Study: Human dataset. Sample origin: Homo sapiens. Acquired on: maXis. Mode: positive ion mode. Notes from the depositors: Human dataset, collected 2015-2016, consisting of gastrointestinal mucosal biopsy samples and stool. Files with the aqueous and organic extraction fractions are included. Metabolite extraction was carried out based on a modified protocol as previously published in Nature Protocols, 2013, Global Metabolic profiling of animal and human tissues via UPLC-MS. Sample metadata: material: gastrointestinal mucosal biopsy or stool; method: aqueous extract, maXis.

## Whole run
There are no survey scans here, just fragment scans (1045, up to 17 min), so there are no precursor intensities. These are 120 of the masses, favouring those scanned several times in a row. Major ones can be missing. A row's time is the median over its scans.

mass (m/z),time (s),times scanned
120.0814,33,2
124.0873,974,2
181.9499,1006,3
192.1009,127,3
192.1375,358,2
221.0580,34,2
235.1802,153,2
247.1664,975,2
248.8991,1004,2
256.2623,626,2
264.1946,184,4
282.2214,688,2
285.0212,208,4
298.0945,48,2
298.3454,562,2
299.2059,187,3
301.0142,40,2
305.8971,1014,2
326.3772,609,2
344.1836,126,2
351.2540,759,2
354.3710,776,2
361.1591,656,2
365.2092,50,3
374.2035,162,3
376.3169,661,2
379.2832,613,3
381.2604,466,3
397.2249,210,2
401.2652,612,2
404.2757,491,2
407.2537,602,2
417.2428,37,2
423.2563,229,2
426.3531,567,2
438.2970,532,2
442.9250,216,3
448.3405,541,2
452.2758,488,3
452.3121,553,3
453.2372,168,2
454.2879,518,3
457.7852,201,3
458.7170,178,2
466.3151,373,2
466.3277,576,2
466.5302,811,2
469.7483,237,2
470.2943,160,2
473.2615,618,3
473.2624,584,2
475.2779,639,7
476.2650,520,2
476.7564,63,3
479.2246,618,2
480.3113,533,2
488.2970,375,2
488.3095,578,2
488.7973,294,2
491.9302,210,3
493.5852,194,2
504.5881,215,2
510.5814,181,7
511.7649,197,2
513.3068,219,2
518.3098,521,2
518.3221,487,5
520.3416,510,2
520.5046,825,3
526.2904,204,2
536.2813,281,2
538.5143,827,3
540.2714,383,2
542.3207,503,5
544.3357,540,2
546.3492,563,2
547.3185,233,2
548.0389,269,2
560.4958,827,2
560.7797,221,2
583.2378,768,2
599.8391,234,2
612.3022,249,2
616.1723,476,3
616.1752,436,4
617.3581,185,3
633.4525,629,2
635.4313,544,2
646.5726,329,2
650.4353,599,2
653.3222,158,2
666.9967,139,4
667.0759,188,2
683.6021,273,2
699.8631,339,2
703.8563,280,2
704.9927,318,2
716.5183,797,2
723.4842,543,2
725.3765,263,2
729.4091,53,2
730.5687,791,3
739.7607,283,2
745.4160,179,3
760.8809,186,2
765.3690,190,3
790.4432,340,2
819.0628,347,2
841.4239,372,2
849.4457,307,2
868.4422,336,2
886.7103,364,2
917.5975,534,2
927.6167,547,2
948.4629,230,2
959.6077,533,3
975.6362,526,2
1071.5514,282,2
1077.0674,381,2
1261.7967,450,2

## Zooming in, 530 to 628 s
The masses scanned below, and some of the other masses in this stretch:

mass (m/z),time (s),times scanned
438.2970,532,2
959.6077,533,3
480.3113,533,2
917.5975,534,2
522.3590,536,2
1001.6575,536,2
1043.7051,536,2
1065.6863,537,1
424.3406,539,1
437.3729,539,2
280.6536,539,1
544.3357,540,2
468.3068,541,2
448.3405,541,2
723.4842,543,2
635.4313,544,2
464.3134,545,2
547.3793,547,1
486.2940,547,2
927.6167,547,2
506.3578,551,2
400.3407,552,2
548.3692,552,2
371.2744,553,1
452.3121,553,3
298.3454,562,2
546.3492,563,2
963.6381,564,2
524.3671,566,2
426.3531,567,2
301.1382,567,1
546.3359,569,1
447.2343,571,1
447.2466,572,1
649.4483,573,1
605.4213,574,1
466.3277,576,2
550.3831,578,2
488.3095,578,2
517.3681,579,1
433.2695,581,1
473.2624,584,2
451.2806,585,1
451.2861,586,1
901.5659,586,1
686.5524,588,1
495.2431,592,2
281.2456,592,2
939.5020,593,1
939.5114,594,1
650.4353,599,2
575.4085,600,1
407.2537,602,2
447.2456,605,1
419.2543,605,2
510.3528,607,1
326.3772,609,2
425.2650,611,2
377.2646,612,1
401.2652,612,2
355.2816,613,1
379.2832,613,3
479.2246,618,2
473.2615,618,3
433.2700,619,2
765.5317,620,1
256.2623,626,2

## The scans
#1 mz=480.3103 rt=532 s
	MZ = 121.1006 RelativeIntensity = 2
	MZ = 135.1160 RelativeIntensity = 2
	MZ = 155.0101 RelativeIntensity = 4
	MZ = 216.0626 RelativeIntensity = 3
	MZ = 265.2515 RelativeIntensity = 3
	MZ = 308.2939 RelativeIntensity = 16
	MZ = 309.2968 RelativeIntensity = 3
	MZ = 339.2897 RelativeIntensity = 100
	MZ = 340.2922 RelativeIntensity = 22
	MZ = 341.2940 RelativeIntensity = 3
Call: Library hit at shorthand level: LPE 18:1 | C23H46NO7P | [M+H]+.
Peak formulas, by exact mass:
  121.1006 C9H13+
  135.1160 C10H15+
  155.0101 C3H8O5P+
  265.2515 C18H33O+
  308.2939 C20H38NO+
  339.2897 C21H39O3+

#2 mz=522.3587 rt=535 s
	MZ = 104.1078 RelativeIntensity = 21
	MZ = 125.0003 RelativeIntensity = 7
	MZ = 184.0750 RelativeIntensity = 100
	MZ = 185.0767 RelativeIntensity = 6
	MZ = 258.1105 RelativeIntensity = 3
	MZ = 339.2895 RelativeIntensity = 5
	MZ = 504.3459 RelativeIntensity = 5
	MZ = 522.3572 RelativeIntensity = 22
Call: LPC 18:1, C26H52NO7P, [M+H]+ (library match).
Peak formulas, by exact mass:
  104.1078 C5H14NO+
  125.0003 C2H6O4P+
  339.2895 C21H39O3+
  504.3459 C26H51NO6P+
  522.3572 C26H53NO7P+ (precursor)

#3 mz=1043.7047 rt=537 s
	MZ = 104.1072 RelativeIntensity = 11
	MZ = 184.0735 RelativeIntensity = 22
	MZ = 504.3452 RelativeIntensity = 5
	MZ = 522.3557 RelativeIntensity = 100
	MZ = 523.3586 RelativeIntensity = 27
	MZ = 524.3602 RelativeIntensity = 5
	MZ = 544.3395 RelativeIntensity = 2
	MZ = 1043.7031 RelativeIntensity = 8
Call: Elutes with scan 2, and the two masses fit one molecule, C26H52NO7P, as [M+H]+ there and [2M+H]+ here. That would make the ion C52H105N2O14P2+.

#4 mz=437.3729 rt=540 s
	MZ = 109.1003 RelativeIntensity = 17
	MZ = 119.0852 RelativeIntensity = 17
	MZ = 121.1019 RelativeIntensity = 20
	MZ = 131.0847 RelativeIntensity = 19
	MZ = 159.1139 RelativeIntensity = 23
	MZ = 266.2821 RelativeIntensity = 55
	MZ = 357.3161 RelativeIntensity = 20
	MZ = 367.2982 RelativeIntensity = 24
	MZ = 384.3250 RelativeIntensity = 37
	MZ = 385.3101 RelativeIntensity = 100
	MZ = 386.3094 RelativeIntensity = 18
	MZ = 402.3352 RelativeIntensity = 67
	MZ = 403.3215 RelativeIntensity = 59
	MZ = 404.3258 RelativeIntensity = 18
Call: Precursor loses H2O + NH3 to 402.3352. Tentative formulas, best first: C26H49N2O3+ 0.91. If right, neutral C26H48N2O3, [M+H]+. Under C26H49N2O3+: fragment formulas: 402.3352 C26H44NO2+, 384.3250 C26H42NO+, 367.2982 C21H39N2O3+, 357.3161 C25H41O+, 266.2821 C18H36N+, 159.1139 C7H15N2O2+, 131.0847 C10H11+, 121.1019 C9H13+, 119.0852 C9H11+, 109.1003 C8H13+.

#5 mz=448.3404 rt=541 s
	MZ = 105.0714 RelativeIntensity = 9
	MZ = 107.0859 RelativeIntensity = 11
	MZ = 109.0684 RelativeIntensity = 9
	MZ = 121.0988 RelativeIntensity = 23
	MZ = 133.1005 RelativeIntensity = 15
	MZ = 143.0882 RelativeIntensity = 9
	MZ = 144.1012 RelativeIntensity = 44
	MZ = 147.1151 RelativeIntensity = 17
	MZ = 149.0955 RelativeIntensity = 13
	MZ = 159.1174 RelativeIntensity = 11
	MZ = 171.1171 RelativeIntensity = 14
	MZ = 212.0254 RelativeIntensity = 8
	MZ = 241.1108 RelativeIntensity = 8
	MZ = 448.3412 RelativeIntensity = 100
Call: Best ion formula, uncertain: C27H46NO4+. (p = 0.54).
Peak formulas, by exact mass:
  105.0714 C8H9+
  107.0859 C8H11+
  133.1005 C10H13+
  144.1012 C7H14NO2+
  147.1151 C11H15+
  149.0955 C10H13O+
  159.1174 C12H15+
  171.1171 C13H15+
  448.3412 C27H46NO4+ (precursor)

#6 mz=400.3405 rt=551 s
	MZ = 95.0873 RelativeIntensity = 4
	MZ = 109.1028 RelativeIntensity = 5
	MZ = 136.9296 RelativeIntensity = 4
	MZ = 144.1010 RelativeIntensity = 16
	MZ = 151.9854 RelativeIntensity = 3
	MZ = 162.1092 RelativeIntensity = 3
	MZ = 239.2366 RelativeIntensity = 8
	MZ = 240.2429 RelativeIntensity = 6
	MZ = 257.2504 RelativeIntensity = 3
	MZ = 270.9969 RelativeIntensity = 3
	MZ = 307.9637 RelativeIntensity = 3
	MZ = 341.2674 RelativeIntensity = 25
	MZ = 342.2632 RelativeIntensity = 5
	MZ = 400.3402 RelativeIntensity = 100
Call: Ion formula C23H46NO4+; adduct and structure open. (p = 0.99).
Peak formulas, by exact mass:
  109.1028 C8H13+
  144.1010 C7H14NO2+
  239.2366 C16H31O+
  341.2674 C20H37O4+
  342.2632 C19H36NO4+
  400.3402 C23H46NO4+ (precursor)

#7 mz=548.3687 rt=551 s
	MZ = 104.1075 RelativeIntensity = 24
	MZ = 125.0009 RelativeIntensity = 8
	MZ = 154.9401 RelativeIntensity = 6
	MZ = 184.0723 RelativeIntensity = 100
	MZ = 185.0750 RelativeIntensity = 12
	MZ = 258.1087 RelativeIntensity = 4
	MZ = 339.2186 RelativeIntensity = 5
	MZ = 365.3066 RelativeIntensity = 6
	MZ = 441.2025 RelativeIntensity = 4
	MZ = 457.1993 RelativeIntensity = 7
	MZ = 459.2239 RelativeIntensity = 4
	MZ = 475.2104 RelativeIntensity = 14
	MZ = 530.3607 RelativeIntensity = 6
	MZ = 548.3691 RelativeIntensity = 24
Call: lysophosphatidylcholine; LPC 20:2; C28H54NO7P; [M+H]+.
Peak formulas, by exact mass:
  104.1075 C5H14NO+
  125.0009 C2H6O4P+
  184.0723 C5H15NO4P+
  530.3607 C28H53NO6P+
  548.3691 C28H55NO7P+ (precursor)

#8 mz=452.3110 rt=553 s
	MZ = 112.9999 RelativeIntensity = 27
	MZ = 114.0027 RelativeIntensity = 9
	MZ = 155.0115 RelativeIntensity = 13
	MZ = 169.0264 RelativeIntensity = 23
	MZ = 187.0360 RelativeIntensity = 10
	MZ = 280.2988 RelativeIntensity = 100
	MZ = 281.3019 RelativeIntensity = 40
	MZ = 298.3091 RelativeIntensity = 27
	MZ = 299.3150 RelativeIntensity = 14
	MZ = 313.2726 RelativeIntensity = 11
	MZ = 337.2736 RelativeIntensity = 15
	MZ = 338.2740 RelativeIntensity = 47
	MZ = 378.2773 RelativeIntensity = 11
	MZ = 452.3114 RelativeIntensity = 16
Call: Likely formula C22H46NO6P ([M+H]+, ion C22H47NO6P+). (p = 0.91).
Peak formulas, by exact mass:
  112.9999 CH6O4P+
  187.0360 C4H12O6P+
  280.2988 C19H38N+
  298.3091 C19H40NO+
  313.2726 C19H37O3+
  337.2736 C21H37O3+
  378.2773 C19H41NO4P+
  452.3114 C22H47NO6P+ (precursor)

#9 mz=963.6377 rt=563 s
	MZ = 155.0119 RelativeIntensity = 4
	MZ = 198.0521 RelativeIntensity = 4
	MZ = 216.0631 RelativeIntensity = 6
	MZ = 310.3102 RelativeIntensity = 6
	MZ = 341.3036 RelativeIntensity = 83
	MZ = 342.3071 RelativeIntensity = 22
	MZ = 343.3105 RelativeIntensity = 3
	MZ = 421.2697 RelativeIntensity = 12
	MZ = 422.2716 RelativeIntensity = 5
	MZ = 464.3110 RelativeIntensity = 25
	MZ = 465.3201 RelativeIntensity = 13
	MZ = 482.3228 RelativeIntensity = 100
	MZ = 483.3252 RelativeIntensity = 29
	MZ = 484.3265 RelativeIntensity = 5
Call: Ion formula C46H97N2O14P2+; adduct and structure open. (p = 0.95). Likely class: Glycerophospholipids.
Peak formulas, by exact mass:
  310.3102 C20H40NO+

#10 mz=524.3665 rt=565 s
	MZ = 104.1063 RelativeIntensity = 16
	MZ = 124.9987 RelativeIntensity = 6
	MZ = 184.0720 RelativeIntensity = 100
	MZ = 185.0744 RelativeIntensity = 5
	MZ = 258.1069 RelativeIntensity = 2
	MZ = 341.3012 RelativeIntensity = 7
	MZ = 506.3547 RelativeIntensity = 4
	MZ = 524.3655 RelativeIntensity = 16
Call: Fragments are those of a lysophosphatidylcholine. Mass fits LPC 18:0, C26H54NO7P, as [M+H]+.
Peak formulas, by exact mass:
  104.1063 C5H14NO+
  124.9987 C2H6O4P+
  184.0720 C5H15NO4P+
  341.3012 C21H41O3+
  506.3547 C26H53NO6P+
  524.3655 C26H55NO7P+ (precursor)

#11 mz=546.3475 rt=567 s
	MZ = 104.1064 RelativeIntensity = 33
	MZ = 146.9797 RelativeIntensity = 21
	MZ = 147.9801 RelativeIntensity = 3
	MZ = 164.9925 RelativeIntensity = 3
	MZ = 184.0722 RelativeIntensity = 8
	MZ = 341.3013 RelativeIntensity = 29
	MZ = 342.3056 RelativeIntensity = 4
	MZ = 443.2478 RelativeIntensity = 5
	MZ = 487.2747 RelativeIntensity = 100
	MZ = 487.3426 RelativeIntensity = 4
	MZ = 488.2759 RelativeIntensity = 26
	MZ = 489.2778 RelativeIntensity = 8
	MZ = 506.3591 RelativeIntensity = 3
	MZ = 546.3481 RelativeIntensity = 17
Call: Appears at about the same time as scan 10, and the two masses fit one molecule, C26H54NO7P, as [M+H]+ there and [M+Na]+ here. [M+Na]+ of LPC 18:0, C26H54NO7P. (p = 0.94).
Peak formulas, by exact mass:
  104.1064 C5H14NO+
  341.3013 C21H41O3+
  443.2478 C21H41NaO6P+
  487.2747 C23H45NaO7P+
  546.3481 C26H54NNaO7P+ (precursor)

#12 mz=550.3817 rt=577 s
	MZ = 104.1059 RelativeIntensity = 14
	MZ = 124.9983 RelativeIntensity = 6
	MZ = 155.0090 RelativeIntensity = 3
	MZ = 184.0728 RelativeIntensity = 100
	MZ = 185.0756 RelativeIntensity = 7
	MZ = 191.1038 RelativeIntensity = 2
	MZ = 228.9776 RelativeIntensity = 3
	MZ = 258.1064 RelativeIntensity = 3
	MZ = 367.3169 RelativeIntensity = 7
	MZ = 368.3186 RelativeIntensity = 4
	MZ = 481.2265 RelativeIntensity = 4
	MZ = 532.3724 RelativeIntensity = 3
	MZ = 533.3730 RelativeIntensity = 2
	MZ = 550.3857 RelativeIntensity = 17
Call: [M+H]+ of LPC 20:1, C28H56NO7P. (p = 0.95).
Peak formulas, by exact mass:
  104.1059 C5H14NO+
  124.9983 C2H6O4P+
  184.0728 C5H15NO4P+
  367.3169 C23H43O3+
  550.3857 C28H57NO7P+ (precursor)

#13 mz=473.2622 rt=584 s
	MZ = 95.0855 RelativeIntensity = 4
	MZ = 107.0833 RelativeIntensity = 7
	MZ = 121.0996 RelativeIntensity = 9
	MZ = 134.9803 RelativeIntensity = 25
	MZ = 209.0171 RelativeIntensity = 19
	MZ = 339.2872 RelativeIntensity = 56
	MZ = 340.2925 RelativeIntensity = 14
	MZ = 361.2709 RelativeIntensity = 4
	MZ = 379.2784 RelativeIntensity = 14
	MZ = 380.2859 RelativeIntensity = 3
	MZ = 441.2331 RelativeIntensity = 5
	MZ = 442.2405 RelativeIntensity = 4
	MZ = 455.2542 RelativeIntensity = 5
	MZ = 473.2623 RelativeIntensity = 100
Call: Likely formula C22H43O7P ([M+Na]+, ion C22H43NaO7P+). (p = 0.91).
Peak formulas, by exact mass:
  95.0855 C7H11+
  134.9803 CH5NaO4P+
  209.0171 C4H11NaO6P+
  361.2709 C21H38NaO3+
  379.2784 C21H40NaO4+
  441.2331 C21H39NaO6P+
  455.2542 C22H41NaO6P+
  473.2623 C22H43NaO7P+ (precursor)

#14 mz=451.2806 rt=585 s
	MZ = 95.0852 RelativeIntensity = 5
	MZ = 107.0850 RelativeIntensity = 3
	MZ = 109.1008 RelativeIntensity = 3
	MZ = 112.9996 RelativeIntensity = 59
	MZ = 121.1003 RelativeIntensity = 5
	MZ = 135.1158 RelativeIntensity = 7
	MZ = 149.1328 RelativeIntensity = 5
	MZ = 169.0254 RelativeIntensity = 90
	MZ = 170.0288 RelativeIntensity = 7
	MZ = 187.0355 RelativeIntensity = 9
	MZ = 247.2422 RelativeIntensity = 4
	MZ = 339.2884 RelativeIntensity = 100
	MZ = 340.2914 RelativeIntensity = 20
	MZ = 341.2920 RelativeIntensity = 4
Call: Appears at about the same time as scan 13, and together they fit one molecule, C22H43O7P, as [M+Na]+ there and [M+H]+ here. [M+H]+ of C22H43O7P; a weak lead is CCCCCCCCC=CCCCCCCCC(=O)OCC(O)COP(=O)(O)OC or something close to it. (p = 0.53).
Peak formulas, by exact mass:
  95.0852 C7H11+
  112.9996 CH6O4P+
  121.1003 C9H13+
  135.1158 C10H15+
  149.1328 C11H17+
  169.0254 C4H10O5P+
  187.0355 C4H12O6P+
  339.2884 C21H39O3+

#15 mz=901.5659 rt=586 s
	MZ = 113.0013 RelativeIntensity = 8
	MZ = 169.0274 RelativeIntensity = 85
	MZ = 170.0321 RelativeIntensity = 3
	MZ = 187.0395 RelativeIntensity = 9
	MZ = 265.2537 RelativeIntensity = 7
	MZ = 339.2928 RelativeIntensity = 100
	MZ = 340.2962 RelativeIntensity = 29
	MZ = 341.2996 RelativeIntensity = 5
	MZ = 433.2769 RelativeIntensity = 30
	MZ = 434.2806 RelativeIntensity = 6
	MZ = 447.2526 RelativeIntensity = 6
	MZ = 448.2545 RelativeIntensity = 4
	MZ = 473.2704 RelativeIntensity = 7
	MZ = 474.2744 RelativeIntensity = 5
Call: Best ion formula, uncertain: C49H82NaO13+. This ion alone may not settle the call.

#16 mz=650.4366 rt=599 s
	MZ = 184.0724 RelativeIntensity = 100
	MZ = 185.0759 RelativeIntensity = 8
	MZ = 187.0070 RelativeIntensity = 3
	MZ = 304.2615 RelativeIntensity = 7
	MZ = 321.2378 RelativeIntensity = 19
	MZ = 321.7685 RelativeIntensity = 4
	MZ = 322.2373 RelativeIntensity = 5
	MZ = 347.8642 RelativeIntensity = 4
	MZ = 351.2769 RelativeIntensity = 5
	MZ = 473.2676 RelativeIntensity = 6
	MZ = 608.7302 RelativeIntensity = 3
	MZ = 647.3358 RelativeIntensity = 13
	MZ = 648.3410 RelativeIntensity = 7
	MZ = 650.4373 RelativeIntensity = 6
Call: A weak lead: PC 25:1;O, C33H64NO9P, [M+H]+. (p = 0.59).
Peak formulas, by exact mass:
  184.0724 C5H15NO4P+
  304.2615 C20H34NO+
  321.2378 C20H33O3+
  322.2373 C19H32NO3+
  650.4373 C33H65NO9P+ (precursor)

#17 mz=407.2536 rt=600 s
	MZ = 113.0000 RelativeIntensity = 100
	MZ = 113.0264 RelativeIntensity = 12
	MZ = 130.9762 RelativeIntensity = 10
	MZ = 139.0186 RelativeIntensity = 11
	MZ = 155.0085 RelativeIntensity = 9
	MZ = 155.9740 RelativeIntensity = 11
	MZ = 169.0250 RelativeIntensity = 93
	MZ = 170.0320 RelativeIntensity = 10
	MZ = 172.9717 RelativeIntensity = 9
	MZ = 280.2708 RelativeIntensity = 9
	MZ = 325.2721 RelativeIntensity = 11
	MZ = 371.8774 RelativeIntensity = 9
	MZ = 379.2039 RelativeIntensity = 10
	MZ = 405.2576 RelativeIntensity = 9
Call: Best ion formula, uncertain: C20H40O6P+. This ion alone may not settle the call. (p = 0.55).
Peak formulas, by exact mass:
  113.0000 CH6O4P+
  155.0085 C3H8O5P+
  169.0250 C4H10O5P+
  325.2721 C20H37O3+

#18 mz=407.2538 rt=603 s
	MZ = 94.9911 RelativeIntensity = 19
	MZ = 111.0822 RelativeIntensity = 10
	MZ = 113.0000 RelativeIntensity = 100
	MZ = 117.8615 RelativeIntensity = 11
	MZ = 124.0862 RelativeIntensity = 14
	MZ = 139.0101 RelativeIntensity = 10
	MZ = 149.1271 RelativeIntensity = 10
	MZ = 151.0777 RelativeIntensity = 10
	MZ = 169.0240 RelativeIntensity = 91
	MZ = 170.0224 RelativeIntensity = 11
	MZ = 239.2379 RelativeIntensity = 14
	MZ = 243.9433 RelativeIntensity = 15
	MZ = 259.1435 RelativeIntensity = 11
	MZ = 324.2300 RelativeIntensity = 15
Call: Best ion formula, uncertain: C20H40O6P+. This ion alone may not settle the call. (p = 0.51).
Peak formulas, by exact mass:
  113.0000 CH6O4P+
  169.0240 C4H10O5P+
  239.2379 C16H31O+
  259.1435 C13H24O3P+

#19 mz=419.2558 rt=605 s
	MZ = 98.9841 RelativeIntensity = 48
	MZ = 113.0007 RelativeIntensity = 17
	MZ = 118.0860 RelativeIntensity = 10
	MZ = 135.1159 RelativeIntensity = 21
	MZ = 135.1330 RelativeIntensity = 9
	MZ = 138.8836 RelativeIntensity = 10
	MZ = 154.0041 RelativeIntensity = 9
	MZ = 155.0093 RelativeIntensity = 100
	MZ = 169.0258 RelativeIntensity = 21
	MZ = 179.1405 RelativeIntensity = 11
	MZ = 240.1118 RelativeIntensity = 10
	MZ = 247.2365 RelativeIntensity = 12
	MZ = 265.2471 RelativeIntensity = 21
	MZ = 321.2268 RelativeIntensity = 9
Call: Best ion formula, uncertain: C21H40O6P+. (p = 0.59).
Chance of each structure for C21H39O6P [M+H]+:
  CPA(18:1(9Z)/0:0), CCCCCCCCC=CCCCCCCCC(=O)OCC1COP(=O)(O)O1 (0.23)
  CPA(18:1(11Z)/0:0), CCCCCCC=CCCCCCCCCCC(=O)OCC1COP(=O)(O)O1 (0.05)
  not listed (0.72)
Peak formulas, by exact mass:
  98.9841 H4O4P+
  113.0007 CH6O4P+
  135.1159 C10H15+
  155.0093 C3H8O5P+
  169.0258 C4H10O5P+
  179.1405 C12H19O+

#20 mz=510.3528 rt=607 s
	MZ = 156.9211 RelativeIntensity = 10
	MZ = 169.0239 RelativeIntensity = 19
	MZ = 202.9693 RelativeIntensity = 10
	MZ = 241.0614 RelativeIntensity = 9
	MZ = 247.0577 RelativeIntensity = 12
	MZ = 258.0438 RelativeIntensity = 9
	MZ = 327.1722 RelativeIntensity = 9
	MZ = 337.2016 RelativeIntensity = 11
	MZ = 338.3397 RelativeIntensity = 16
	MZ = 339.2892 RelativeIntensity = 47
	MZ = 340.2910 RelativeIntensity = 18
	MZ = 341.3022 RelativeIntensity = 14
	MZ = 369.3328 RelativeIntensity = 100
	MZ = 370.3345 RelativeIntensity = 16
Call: [M+H]+ of LPE 20:0, C25H52NO7P (rule-based lipid annotation). The spectrum gives chain length, not branching or attachment site.
Peak formulas, by exact mass:
  169.0239 C4H10O5P+
  338.3397 C22H44NO+
  339.2892 C21H39O3+
  341.3022 C21H41O3+
  369.3328 C23H45O3+

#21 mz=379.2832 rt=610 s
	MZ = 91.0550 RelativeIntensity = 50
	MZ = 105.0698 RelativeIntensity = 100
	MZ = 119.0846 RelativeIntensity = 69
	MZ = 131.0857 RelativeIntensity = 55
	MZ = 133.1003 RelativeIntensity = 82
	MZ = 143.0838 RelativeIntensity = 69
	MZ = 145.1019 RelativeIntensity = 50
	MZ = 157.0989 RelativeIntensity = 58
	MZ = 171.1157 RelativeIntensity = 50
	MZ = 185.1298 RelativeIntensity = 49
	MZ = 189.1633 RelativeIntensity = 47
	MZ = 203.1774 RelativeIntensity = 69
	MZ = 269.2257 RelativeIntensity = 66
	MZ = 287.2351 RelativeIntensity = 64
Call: Probably MG 20:4, C23H38O4, as [M+H]+. (p = 0.77).
Peak formulas, by exact mass:
  91.0550 C7H7+
  105.0698 C8H9+
  119.0846 C9H11+
  131.0857 C10H11+
  133.1003 C10H13+
  143.0838 C11H11+
  145.1019 C11H13+
  157.0989 C12H13+
  171.1157 C13H15+
  185.1298 C14H17+
  189.1633 C14H21+
  203.1774 C15H23+
  269.2257 C20H29+
  287.2351 C20H31O+

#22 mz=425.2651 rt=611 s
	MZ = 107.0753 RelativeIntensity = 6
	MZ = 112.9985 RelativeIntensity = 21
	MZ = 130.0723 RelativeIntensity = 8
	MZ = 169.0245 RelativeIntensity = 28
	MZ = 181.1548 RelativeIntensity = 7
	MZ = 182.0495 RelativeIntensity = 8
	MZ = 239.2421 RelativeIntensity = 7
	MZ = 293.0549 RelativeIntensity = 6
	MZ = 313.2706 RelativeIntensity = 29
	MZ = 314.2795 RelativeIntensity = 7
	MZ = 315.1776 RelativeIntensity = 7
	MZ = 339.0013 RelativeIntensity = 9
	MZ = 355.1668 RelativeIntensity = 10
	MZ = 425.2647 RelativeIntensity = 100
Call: Best ion formula, uncertain: C20H42O7P+.

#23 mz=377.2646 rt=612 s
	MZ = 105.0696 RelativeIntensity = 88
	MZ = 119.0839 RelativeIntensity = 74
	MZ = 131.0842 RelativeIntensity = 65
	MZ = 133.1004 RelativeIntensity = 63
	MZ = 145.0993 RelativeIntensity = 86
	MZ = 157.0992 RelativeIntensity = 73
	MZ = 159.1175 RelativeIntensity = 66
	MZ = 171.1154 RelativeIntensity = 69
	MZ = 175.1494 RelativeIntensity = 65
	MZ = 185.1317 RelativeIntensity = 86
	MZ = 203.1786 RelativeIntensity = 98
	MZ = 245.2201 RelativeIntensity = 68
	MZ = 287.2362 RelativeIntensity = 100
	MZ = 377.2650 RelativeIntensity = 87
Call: Probably MG 18:2, C21H38O4, as [M+Na]+. This ion alone may not settle the call. (p = 0.81).
Peak formulas, by exact mass:
  105.0696 C8H9+
  133.1004 C10H13+
  159.1175 C12H15+
  175.1494 C13H19+
  377.2650 C21H38NaO4+ (precursor)

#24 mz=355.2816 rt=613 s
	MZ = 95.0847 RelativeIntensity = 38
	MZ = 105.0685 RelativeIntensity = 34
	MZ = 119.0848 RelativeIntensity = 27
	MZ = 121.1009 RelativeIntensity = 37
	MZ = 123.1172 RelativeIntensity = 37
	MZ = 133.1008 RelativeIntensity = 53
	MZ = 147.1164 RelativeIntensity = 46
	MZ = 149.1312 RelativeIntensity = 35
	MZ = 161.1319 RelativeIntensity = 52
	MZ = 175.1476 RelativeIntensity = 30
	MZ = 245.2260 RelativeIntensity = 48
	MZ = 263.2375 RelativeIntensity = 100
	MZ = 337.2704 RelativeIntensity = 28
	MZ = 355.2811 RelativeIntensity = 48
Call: Appears at about the same time as scan 23, and together they fit one molecule, C21H38O4, as [M+Na]+ there and [M+H]+ here. That would make the ion C21H39O4+.
Peak formulas, by exact mass:
  95.0847 C7H11+
  105.0685 C8H9+
  119.0848 C9H11+
  121.1009 C9H13+
  123.1172 C9H15+
  133.1008 C10H13+
  147.1164 C11H15+
  149.1312 C11H17+
  161.1319 C12H17+
  175.1476 C13H19+
  245.2260 C18H29+
  263.2375 C18H31O+
  337.2704 C21H37O3+
  355.2811 C21H39O4+ (precursor)

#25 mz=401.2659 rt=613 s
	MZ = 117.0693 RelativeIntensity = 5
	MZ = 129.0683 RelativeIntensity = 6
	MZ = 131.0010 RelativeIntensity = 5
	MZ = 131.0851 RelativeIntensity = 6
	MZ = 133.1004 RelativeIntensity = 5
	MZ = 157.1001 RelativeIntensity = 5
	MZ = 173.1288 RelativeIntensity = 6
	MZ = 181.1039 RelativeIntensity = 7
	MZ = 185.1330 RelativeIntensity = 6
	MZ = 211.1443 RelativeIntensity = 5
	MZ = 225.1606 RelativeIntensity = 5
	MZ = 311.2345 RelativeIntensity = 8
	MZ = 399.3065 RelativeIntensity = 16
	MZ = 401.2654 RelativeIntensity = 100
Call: Comes out with scan 21, and the two masses fit one molecule, C23H38O4, as [M+H]+ there and [M+Na]+ here. So this ion is probably C23H38NaO4+.

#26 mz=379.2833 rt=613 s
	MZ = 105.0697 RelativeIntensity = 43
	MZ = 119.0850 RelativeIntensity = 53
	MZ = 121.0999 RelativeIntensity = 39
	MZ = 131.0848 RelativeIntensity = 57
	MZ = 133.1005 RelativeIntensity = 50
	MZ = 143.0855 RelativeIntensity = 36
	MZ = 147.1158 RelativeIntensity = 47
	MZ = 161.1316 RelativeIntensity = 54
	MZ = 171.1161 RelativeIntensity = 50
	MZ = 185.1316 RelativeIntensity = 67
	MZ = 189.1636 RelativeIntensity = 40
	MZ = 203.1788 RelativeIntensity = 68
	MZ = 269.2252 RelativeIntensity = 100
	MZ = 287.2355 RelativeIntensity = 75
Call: A weak lead: MG 20:4, C23H38O4, [M+H]+. A better scan would help confirm this. (p = 0.54).
Peak formulas, by exact mass:
  105.0697 C8H9+
  119.0850 C9H11+
  121.0999 C9H13+
  131.0848 C10H11+
  133.1005 C10H13+
  143.0855 C11H11+
  147.1158 C11H15+
  161.1316 C12H17+
  171.1161 C13H15+
  185.1316 C14H17+
  189.1636 C14H21+
  203.1788 C15H23+
  269.2252 C20H29+
  287.2355 C20H31O+

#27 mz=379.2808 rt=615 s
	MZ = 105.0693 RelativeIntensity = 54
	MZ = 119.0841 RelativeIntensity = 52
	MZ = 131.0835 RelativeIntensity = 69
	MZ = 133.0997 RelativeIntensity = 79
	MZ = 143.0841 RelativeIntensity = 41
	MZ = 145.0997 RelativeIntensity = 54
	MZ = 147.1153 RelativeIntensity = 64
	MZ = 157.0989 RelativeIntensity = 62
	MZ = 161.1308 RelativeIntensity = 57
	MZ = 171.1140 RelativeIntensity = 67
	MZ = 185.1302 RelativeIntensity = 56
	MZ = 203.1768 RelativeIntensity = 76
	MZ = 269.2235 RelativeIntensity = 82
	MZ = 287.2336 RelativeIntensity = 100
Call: Likely formula C23H38O4 ([M+H]+, ion C23H39O4+). (p = 0.95).
Peak formulas, by exact mass:
  105.0693 C8H9+
  119.0841 C9H11+
  131.0835 C10H11+
  133.0997 C10H13+
  143.0841 C11H11+
  145.0997 C11H13+
  147.1153 C11H15+
  157.0989 C12H13+
  161.1308 C12H17+
  185.1302 C14H17+
  203.1768 C15H23+
  269.2235 C20H29+
  287.2336 C20H31O+

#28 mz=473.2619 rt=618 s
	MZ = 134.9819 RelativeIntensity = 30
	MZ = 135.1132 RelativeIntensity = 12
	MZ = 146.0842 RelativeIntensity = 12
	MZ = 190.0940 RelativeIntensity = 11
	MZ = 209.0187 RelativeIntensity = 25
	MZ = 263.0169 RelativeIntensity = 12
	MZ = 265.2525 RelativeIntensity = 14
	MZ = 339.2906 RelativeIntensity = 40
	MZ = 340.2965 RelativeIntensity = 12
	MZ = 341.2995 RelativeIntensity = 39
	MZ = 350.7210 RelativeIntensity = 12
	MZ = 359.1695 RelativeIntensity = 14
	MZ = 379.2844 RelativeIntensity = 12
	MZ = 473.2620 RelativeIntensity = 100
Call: Likely formula C22H43O7P ([M+Na]+, ion C22H43NaO7P+). A better scan would help confirm this. (p = 0.83).
Chance of each structure for C22H43O7P [M+Na]+:
  CCCCCCCCC=CCCCCCCCC(=O)OCC(O)COP(=O)(O)OC (0.42)
  CCCCCCCCC=CCCCCCCCC(=O)OC(CO)COP(=O)(O)OC (0.12)
  (2-methoxy-3-phosphonooxypropyl) (Z)-octadec-9-enoate, CCCCCCCCC=CCCCCCCCC(=O)OCC(COP(=O)(O)O)OC (0.03)
  not listed (0.43)
Peak formulas, by exact mass:
  134.9819 CH5NaO4P+
  339.2906 C21H39O3+
  379.2844 C21H40NaO4+
  473.2620 C22H43NaO7P+ (precursor)

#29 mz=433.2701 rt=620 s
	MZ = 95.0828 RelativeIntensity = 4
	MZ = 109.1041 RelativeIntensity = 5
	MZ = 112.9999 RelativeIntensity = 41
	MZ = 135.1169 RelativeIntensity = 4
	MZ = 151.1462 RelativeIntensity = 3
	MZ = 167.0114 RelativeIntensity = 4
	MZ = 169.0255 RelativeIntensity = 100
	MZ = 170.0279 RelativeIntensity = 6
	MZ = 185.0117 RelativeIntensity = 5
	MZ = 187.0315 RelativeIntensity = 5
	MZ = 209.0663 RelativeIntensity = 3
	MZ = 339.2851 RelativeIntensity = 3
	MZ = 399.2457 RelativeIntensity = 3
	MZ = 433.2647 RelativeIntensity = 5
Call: Best ion formula, uncertain: C22H42O6P+. (p = 0.78).
Chance of each structure for C22H41O6P [M+H]+:
  CCCCCCCCC=CCCCCCCCC(=O)OCC1COP(=O)(OC)O1 (0.21)
  not listed (0.79)
Peak formulas, by exact mass:
  112.9999 CH6O4P+
  135.1169 C10H15+
  169.0255 C4H10O5P+

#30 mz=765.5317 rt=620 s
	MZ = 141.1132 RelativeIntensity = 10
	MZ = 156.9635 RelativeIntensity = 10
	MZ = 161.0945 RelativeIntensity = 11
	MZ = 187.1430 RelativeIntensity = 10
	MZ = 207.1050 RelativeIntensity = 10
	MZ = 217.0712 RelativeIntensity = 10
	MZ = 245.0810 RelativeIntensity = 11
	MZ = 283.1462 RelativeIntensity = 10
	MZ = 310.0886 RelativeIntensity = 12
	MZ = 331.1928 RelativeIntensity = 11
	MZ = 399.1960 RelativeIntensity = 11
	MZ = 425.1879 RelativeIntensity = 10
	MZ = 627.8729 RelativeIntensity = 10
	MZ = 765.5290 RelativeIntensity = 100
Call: Best ion formula, uncertain: C42H79NaO8P+. This ion alone may not settle the call.

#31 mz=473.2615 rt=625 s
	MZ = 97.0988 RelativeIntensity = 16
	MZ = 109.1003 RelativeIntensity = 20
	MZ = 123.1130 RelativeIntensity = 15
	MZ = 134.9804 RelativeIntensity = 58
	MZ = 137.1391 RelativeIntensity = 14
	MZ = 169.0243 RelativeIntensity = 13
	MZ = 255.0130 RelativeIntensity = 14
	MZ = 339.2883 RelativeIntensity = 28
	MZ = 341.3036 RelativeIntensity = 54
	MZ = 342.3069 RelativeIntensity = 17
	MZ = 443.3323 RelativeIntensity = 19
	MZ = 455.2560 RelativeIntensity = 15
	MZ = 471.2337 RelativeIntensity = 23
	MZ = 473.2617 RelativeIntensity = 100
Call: A weak lead: LPA 19:1, C22H43O7P, [M+Na]+. A better scan would help confirm this. (p = 0.70).
Peak formulas, by exact mass:
  134.9804 CH5NaO4P+
  341.3036 C21H41O3+
  455.2560 C22H41NaO6P+
  473.2617 C22H43NaO7P+ (precursor)

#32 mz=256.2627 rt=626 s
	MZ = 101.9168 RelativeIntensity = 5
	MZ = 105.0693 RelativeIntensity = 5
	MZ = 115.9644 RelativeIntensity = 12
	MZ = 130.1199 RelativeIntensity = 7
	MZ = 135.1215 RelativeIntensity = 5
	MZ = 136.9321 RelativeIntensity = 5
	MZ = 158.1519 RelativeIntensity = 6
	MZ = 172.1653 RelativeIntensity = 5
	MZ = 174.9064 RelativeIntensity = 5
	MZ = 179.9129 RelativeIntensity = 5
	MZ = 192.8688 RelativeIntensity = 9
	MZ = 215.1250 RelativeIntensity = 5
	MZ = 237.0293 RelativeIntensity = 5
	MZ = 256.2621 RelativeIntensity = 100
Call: Best ion formula, uncertain: C16H34NO+. A better scan would help confirm this.

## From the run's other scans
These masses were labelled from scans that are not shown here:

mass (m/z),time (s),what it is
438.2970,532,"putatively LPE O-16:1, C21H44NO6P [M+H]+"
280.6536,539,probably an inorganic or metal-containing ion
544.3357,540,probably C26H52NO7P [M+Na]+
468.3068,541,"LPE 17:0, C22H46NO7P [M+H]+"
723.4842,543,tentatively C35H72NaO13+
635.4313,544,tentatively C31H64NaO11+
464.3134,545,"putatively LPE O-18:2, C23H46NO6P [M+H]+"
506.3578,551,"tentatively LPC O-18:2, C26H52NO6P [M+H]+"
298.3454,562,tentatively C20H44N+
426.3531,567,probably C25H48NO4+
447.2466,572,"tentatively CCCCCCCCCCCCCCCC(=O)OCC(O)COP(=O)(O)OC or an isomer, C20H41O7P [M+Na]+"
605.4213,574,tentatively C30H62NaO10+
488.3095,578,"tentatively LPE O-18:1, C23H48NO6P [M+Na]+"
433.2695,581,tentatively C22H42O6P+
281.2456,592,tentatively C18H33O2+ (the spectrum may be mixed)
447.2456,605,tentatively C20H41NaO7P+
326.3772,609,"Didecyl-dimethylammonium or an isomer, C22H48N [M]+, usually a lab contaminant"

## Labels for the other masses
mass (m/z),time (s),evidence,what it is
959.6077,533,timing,probably [2M+H]+ of the molecule that gives 480.3113 (putatively LPE 18:1)
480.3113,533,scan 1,"putatively LPE 18:1, C23H46NO7P [M+H]+"
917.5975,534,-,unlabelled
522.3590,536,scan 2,"putatively LPC 18:1, C26H52NO7P [M+H]+"
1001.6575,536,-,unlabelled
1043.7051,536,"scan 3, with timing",probably [2M+H]+ of the molecule that gives 522.3590 (putatively LPC 18:1)
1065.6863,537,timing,probably [2M+Na]+ of the molecule that gives 522.3590 (putatively LPC 18:1)
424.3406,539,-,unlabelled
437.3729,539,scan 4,unlabelled
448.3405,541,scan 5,tentatively C27H46NO4+
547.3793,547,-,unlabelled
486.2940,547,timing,probably [M+Na]+ of the molecule that gives 464.3134 (putatively LPE O-18:2)
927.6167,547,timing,probably [2M+H]+ of the molecule that gives 464.3134 (putatively LPE O-18:2)
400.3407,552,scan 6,C23H46NO4+
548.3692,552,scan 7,"LPC 20:2, C28H54NO7P [M+H]+"
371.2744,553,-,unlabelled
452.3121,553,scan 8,probably C22H46NO6P [M+H]+
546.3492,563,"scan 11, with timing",probably [M+Na]+ of the molecule that gives 524.3671 (LPC 18:0)
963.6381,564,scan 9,C46H97N2O14P2+
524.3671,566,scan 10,"LPC 18:0, C26H54NO7P [M+H]+"
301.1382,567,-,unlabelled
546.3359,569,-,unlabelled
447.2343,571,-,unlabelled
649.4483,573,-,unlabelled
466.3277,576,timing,probably [M+H]+ of the molecule that gives 488.3095 (tentatively LPE O-18:1)
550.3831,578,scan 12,"LPC 20:1, C28H56NO7P [M+H]+"
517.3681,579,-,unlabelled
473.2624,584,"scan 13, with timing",probably [M+Na]+ of the molecule that gives 451.2806 (tentatively CCCCCCCCC=CCCCCCCCC(=O)OCC(O)COP(=O)(O)OC or an isomer)
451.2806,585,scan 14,"tentatively CCCCCCCCC=CCCCCCCCC(=O)OCC(O)COP(=O)(O)OC or an isomer, C22H43O7P [M+H]+"
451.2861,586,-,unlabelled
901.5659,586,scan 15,tentatively C49H82NaO13+
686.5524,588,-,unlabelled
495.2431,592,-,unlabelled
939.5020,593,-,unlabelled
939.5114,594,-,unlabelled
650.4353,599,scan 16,"tentatively PC 25:1;O, C33H64NO9P [M+H]+"
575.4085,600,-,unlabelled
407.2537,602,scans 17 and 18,tentatively C20H40O6P+
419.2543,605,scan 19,tentatively C21H40O6P+
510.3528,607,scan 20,"LPE 20:0, C25H52NO7P [M+H]+"
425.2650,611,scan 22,tentatively C20H42O7P+
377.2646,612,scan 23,"likely MG 18:2, C21H38O4 [M+Na]+"
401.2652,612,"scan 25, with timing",probably [M+Na]+ of the molecule that gives 379.2832 (likely MG 20:4)
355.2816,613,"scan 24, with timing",probably [M+H]+ of the molecule that gives 377.2646 (likely MG 18:2)
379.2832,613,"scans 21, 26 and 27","likely MG 20:4, C23H38O4 [M+H]+"
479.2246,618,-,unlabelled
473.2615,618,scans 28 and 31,"tentatively LPA 19:1, C22H43O7P [M+Na]+"
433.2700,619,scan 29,tentatively C22H42O6P+
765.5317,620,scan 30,tentatively C42H79NaO8P+
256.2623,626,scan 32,tentatively C16H34NO+

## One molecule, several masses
- At 533 s, 2 masses probably come from one molecule, putatively LPE 18:1 (C23H46NO7P): 480.3113 [M+H]+ and 959.6077 [2M+H]+.
- At 536 s, 3 masses probably come from one molecule, putatively LPC 18:1 (C26H52NO7P): 522.3590 [M+H]+, 1043.7051 [2M+H]+ and 1065.6863 [2M+Na]+.
- At 545 s, 3 masses probably come from one molecule, putatively LPE O-18:2 (C23H46NO6P): 464.3134 [M+H]+, 486.2940 [M+Na]+ and 927.6167 [2M+H]+.
- At 566 s, 2 masses probably come from one molecule, LPC 18:0 (C26H54NO7P): 524.3671 [M+H]+ and 546.3492 [M+Na]+.
- At 578 s, 2 masses probably come from one molecule, tentatively LPE O-18:1 (C23H48NO6P): 488.3095 [M+Na]+ and 466.3277 [M+H]+.
- At 585 s, 2 masses probably come from one molecule, tentatively CCCCCCCCC=CCCCCCCCC(=O)OCC(O)COP(=O)(O)OC or an isomer (C22H43O7P): 451.2806 [M+H]+ and 473.2624 [M+Na]+.
- At 612 s, 2 masses probably come from one molecule, likely MG 18:2 (C21H38O4): 377.2646 [M+Na]+ and 355.2816 [M+H]+.
- At 613 s, 2 masses probably come from one molecule, likely MG 20:4 (C23H38O4): 379.2832 [M+H]+ and 401.2652 [M+Na]+.